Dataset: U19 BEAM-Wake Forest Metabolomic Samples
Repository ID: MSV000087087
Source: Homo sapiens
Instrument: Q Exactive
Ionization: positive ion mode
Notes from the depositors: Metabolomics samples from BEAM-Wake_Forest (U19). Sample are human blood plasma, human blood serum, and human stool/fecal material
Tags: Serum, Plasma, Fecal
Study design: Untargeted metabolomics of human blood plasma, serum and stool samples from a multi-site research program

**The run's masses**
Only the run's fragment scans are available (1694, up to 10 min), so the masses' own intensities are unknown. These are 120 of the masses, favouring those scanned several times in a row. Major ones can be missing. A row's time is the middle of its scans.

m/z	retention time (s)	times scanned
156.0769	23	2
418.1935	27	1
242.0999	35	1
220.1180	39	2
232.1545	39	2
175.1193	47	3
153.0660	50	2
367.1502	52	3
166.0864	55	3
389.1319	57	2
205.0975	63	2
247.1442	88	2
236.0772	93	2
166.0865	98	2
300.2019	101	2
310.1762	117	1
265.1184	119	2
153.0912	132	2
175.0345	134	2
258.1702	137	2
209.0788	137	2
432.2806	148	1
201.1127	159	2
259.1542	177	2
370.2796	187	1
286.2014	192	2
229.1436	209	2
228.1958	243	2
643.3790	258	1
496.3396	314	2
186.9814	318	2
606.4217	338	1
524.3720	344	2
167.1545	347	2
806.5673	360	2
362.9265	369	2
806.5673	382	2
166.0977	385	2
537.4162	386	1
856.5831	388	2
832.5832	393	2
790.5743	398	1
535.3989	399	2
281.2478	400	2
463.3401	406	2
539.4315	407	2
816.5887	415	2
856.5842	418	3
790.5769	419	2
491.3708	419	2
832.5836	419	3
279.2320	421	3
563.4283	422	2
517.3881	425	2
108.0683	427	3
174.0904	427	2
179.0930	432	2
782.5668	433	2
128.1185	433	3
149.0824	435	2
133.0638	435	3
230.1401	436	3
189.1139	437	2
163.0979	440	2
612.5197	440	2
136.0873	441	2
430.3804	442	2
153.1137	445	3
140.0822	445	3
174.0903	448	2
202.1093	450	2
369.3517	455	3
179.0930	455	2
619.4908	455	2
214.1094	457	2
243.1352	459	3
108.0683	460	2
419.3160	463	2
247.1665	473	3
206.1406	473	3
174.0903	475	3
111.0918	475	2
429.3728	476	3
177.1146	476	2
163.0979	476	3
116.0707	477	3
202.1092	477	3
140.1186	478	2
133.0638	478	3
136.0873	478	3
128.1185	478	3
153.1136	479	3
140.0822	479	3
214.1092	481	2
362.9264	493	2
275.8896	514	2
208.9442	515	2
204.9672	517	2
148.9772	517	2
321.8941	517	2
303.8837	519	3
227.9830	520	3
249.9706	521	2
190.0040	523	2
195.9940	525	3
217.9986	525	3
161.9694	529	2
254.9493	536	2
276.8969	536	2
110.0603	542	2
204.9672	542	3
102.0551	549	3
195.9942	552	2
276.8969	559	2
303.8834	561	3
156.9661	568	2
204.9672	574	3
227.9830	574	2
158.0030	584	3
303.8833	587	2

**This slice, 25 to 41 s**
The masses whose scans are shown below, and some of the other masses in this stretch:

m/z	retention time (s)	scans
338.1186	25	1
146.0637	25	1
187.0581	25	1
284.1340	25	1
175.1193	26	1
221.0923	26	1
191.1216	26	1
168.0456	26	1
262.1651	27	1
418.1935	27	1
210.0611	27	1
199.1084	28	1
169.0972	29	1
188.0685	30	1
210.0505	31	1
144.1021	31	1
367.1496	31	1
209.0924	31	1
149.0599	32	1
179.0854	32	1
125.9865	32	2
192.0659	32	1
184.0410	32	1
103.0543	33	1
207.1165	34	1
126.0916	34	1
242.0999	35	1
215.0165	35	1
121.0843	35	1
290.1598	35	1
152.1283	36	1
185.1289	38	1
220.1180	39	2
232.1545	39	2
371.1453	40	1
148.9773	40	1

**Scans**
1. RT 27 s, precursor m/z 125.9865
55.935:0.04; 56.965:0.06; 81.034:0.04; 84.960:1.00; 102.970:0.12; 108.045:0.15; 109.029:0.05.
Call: Likely calcium adduct ion: CaC3H4NO2+. Confidence 0.65.

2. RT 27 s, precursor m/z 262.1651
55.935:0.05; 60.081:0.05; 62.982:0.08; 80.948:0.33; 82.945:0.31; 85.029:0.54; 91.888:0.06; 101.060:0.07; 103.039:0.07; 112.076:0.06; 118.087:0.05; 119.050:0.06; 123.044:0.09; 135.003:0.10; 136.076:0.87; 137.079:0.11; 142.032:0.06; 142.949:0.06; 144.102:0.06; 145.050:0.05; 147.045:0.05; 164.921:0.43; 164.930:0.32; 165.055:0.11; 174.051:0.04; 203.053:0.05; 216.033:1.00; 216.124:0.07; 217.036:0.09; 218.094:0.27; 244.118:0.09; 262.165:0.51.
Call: Best ion formula, uncertain: C12H24NO5+. Much of the strong signal is not assigned to this ion.

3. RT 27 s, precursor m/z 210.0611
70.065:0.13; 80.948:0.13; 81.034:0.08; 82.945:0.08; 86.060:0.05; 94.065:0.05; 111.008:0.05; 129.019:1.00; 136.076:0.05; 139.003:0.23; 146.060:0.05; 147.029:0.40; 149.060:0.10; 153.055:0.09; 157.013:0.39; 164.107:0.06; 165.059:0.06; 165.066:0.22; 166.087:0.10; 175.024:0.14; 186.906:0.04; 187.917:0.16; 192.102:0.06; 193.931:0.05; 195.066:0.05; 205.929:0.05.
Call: Tentatively Citric acid, O=C(O)CC(O)(CC(=O)O)C(=O)O (C6H8O7, [M+NH4]+). Confidence 0.70. Class: Carboxylic acids and derivatives.
Peak assignments:
- 81.034 C5H5O+
- 111.008 C5H3O3+
- 129.019 C5H5O4+
- 147.029 C5H7O5+ (loss of CH5NO2)
- 157.013 C6H5O5+ (loss of 2 H2O + NH3)
- 175.024 C6H7O6+ (loss of H2O + NH3)
Ranked candidates for C6H8O7 [M+NH4]+:
- 70% Citric acid, O=C(O)CC(O)(CC(=O)O)C(=O)O
- 9% 2-(dioxiran-3-ylmethyl)-2-hydroxybutanedioic acid, O=C(O)CC(O)(CC1OO1)C(=O)O
- 21% something else

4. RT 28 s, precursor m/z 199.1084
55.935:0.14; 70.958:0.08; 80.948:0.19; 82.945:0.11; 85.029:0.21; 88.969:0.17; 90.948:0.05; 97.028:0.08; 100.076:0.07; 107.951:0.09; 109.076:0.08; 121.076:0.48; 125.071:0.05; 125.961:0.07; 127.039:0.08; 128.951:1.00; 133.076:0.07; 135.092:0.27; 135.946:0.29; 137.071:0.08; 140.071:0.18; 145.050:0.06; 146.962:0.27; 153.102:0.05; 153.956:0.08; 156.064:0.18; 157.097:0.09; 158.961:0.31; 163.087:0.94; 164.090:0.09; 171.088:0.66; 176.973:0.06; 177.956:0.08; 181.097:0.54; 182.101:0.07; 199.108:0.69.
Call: Ion C9H15N2O3+, likely [M+H]+ of C9H14N2O3; structure open.

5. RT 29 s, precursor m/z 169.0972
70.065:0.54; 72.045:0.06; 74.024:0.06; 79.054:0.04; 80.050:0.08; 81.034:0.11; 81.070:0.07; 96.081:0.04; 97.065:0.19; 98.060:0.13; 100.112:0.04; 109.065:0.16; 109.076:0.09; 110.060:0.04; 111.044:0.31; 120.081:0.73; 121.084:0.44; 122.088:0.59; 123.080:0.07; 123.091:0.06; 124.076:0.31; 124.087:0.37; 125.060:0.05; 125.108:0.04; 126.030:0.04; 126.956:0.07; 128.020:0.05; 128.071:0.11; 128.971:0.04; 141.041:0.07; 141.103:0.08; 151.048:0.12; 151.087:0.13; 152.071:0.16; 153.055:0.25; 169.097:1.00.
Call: The ion is C8H13N2O2+.

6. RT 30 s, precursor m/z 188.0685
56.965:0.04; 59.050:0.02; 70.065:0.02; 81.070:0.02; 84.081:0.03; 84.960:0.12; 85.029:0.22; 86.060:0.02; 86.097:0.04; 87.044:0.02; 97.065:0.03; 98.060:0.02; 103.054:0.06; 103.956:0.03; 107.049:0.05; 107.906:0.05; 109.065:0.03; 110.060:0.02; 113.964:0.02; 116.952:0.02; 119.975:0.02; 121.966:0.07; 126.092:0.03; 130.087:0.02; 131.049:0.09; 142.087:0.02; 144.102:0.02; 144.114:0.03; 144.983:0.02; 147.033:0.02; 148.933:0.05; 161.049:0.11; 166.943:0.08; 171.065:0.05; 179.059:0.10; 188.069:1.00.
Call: The ion is C9H11NNaO2+. Another ion of the same compound would help confirm this.

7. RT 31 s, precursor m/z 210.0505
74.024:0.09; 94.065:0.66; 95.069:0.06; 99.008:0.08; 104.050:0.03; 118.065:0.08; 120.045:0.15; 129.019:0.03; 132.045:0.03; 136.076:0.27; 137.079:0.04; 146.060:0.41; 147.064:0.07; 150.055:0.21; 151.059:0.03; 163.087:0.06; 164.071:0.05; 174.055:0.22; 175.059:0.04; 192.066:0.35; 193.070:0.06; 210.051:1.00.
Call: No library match. Formula: undetermined. Small ions: 99.008 C4H3O3+, 74.024 C2H4NO2+.

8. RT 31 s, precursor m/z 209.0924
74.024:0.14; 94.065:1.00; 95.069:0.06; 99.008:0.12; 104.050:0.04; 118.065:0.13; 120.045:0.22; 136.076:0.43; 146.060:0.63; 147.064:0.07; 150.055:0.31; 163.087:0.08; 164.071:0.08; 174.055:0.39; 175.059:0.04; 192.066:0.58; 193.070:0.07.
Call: C10H12N2O3, seen as [M+H]+. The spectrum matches Kynurenine, Nc1ccccc1C(=O)CC(N)C(=O)O (MSI level 2). Belongs to Organic oxygen compounds > Organooxygen compounds.
Peak assignments:
- 74.024 C2H4NO2+
- 94.065 C6H8N+ (piece *c1ccccc1N)
- 99.008 C4H3O3+
- 104.050 C7H6N+
- 118.065 C8H8N+ (loss of C2H5NO3)
- 120.045 C7H6NO+ (piece *C(=O)c1ccccc1N)
- 136.076 C8H10NO+ (piece *CC(=O)c1ccccc1N)
- 146.060 C9H8NO+ (loss of CH5NO2)
- 150.055 C8H8NO2+ (loss of C2H5NO)
- 163.087 C9H11N2O+ (loss of CH2O2)
- 164.071 C9H10NO2+ (loss of CH3NO)
- 174.055 C10H8NO2+ (loss of H2O + NH3)
- 192.066 C10H10NO3+ (loss of NH3)

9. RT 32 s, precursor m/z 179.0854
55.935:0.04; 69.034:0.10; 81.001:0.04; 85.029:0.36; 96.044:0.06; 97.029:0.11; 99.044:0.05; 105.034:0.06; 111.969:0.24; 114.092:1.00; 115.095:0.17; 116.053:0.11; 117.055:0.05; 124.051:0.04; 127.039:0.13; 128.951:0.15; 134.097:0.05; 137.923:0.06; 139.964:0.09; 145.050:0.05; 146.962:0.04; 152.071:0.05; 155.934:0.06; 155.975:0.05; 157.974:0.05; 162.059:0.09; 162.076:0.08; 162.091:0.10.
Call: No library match. Tentative formulas, best first: C6H15N2O2S+ 0.35. Small ions: 114.092 C6H12NO+.

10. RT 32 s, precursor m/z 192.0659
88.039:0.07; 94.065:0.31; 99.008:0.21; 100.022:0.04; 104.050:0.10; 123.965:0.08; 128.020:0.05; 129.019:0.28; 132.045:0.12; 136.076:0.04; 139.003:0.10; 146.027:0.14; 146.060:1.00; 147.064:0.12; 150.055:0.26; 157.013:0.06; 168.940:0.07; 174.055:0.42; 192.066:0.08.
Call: Elutes with scan 8, and together they fit one molecule, C10H12N2O3, as [M+H]+ there and [M+H-NH3]+ here. That would make the ion C10H10NO3+.
Peak assignments:
- 88.039 C3H6NO2+
- 94.065 C6H8N+ (loss of C4H2O3)
- 99.008 C4H3O3+ (loss of C6H7N)
- 104.050 C7H6N+ (loss of C3H4O3)
- 132.045 C8H6NO+ (loss of C2H4O2)
- 136.076 C8H10NO+ (loss of C2O2)
- 146.060 C9H8NO+ (loss of CH2O2)
- 150.055 C8H8NO2+ (loss of C2H2O)
- 174.055 C10H8NO2+ (loss of H2O)
- 192.066 C10H10NO3+ (precursor)

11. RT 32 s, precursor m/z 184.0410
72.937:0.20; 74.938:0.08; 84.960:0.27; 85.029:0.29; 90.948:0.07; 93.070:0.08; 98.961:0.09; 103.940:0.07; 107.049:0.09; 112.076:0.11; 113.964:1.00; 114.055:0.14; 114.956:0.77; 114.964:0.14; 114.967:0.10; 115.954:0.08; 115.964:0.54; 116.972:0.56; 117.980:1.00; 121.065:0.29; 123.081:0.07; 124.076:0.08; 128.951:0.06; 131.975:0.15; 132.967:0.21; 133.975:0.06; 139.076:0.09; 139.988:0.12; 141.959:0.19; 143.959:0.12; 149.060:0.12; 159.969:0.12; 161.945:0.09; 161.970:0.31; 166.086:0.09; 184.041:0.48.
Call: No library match. Formula: undetermined. Small ions: 121.065 C8H9O+, 112.076 C6H10NO+, 107.049 C7H7O+, 93.070 C7H9+, 85.029 C4H5O2+.

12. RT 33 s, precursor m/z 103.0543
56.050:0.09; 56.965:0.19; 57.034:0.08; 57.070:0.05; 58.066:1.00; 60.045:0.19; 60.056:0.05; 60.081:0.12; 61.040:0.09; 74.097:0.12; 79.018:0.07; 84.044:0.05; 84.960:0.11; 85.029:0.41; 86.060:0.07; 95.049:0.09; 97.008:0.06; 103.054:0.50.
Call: Best ion formula, uncertain: C8H7+. Another ion of the same compound would help confirm this. Much of the strong signal is not assigned to this ion.

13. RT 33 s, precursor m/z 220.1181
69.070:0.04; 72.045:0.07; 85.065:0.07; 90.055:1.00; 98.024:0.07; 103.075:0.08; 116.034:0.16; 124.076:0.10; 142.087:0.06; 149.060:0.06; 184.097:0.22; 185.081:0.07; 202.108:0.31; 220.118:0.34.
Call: Neutral formula C9H17NO5 ([M+H]+); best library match pantothenic acid, SMILES CC(C)(CO)C(O)C(=O)NCCC(=O)O. Compound class: Organic oxygen compounds / Organooxygen compounds.
Peak assignments:
- 69.070 C5H9+
- 72.045 C3H6NO+
- 85.065 C5H9O+
- 90.055 C3H8NO2+
- 98.024 C4H4NO2+
- 103.075 C5H11O2+ (piece *C(O)C(C)(C)CO)
- 116.034 C4H6NO3+ (piece *C(=O)NCCC(=O)O)
- 124.076 C7H10NO+
- 142.087 C7H12NO2+ (loss of C2H6O3)
- 184.097 C9H14NO3+ (loss of 2 H2O)
- 202.108 C9H16NO4+ (loss of H2O)
- 220.118 C9H18NO5+ (precursor)

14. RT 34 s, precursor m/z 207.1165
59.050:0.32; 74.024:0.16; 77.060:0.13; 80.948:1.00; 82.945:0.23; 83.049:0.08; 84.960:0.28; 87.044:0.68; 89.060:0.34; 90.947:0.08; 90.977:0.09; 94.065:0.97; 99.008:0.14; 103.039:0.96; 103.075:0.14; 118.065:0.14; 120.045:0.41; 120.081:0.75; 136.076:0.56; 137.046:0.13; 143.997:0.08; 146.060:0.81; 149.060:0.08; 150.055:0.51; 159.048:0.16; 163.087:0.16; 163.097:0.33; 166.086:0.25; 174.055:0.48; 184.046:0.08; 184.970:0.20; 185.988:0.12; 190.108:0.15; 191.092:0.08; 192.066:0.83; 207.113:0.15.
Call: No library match. Formula: undetermined. Small ions: 103.075 C5H11O2+, 89.060 C4H9O2+, 87.044 C4H7O2+, 77.060 C3H9O2+, 74.024 C2H4NO2+, 59.050 C3H7O+.

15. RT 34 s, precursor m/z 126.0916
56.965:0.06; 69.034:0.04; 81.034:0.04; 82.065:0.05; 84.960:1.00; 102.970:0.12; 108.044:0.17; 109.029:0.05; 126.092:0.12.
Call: The ion is C7H12NO+. This scan alone may not settle the call. Much of the strong signal is not assigned to this ion.

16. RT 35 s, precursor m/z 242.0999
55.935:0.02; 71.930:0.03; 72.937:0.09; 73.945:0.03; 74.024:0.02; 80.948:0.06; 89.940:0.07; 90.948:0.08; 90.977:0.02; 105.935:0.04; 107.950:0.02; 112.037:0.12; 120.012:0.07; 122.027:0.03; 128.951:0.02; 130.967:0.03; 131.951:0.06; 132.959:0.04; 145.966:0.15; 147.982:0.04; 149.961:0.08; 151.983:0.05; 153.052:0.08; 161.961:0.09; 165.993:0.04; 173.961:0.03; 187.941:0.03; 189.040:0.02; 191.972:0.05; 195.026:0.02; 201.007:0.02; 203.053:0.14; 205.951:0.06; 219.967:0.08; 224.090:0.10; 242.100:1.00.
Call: Comes out with scan 13, and together they fit one molecule, C9H17NO5, as [M+H]+ there and [M+Na]+ here. That would make the ion C9H17NNaO5+.

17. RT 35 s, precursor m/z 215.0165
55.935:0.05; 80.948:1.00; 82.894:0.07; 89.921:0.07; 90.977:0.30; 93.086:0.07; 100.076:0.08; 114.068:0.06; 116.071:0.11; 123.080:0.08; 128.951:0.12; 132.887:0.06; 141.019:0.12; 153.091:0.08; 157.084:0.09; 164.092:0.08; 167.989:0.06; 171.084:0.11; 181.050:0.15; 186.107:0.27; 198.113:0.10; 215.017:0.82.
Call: Reads as inorganic or metal-containing ion. This scan alone may not settle the call. Confidence 0.78.

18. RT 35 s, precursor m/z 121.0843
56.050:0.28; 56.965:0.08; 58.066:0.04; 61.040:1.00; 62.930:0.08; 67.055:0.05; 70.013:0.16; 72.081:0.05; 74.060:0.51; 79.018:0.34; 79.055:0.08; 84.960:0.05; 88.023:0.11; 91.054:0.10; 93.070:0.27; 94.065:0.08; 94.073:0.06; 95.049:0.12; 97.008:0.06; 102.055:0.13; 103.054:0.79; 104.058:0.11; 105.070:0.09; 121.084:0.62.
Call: Best ion formula, uncertain: C8H10N+. What was isolated is the M+1 isotope of that ion.

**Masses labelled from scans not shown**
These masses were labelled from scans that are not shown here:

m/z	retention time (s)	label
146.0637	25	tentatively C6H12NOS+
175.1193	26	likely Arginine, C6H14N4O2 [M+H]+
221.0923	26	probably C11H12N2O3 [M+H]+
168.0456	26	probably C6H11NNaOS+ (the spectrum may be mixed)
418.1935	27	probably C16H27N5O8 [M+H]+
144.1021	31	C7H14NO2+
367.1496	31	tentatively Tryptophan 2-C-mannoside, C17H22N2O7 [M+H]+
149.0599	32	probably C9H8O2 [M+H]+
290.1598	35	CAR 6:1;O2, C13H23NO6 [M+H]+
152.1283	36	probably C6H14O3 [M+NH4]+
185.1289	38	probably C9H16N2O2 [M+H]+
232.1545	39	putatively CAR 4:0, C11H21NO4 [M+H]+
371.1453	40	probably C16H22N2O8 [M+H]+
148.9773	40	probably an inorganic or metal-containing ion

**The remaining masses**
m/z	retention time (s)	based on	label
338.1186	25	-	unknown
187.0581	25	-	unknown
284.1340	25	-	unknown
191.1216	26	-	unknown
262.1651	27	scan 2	tentatively C12H24NO5+ (the spectrum may be mixed)
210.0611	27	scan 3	tentatively Citric acid, C6H8O7 [M+NH4]+
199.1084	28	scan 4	probably C9H14N2O3 [M+H]+
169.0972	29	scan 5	probably C8H13N2O2+
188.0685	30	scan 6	probably C9H11NNaO2+
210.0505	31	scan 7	unknown
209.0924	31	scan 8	putatively Kynurenine, C10H12N2O3 [M+H]+
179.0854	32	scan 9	unknown
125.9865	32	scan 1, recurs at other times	probably a calcium adduct ion (perhaps background, or a peak's tail)
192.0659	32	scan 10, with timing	probably [M+H-NH3]+ of the molecule that gives 209.0924 (putatively Kynurenine)
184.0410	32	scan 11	unknown
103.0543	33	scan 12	tentatively C8H7+ (the spectrum may be mixed)
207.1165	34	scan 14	unknown
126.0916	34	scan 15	probably C7H12NO+ (the spectrum may be mixed)
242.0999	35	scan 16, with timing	probably [M+Na]+ of the molecule that gives 220.1180 (putatively pantothenic acid)
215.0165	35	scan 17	probably an inorganic or metal-containing ion
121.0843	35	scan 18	perhaps an isotope peak of C8H10N+
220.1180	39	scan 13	putatively pantothenic acid, C9H17NO5 [M+H]+

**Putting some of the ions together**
- At 31 s, 2 masses probably come from one molecule, putatively Kynurenine (C10H12N2O3): 209.0924 [M+H]+ and 192.0659 [M+H-NH3]+.
- At 39 s, 2 masses probably come from one molecule, putatively pantothenic acid (C9H17NO5): 220.1180 [M+H]+ and 242.0999 [M+Na]+.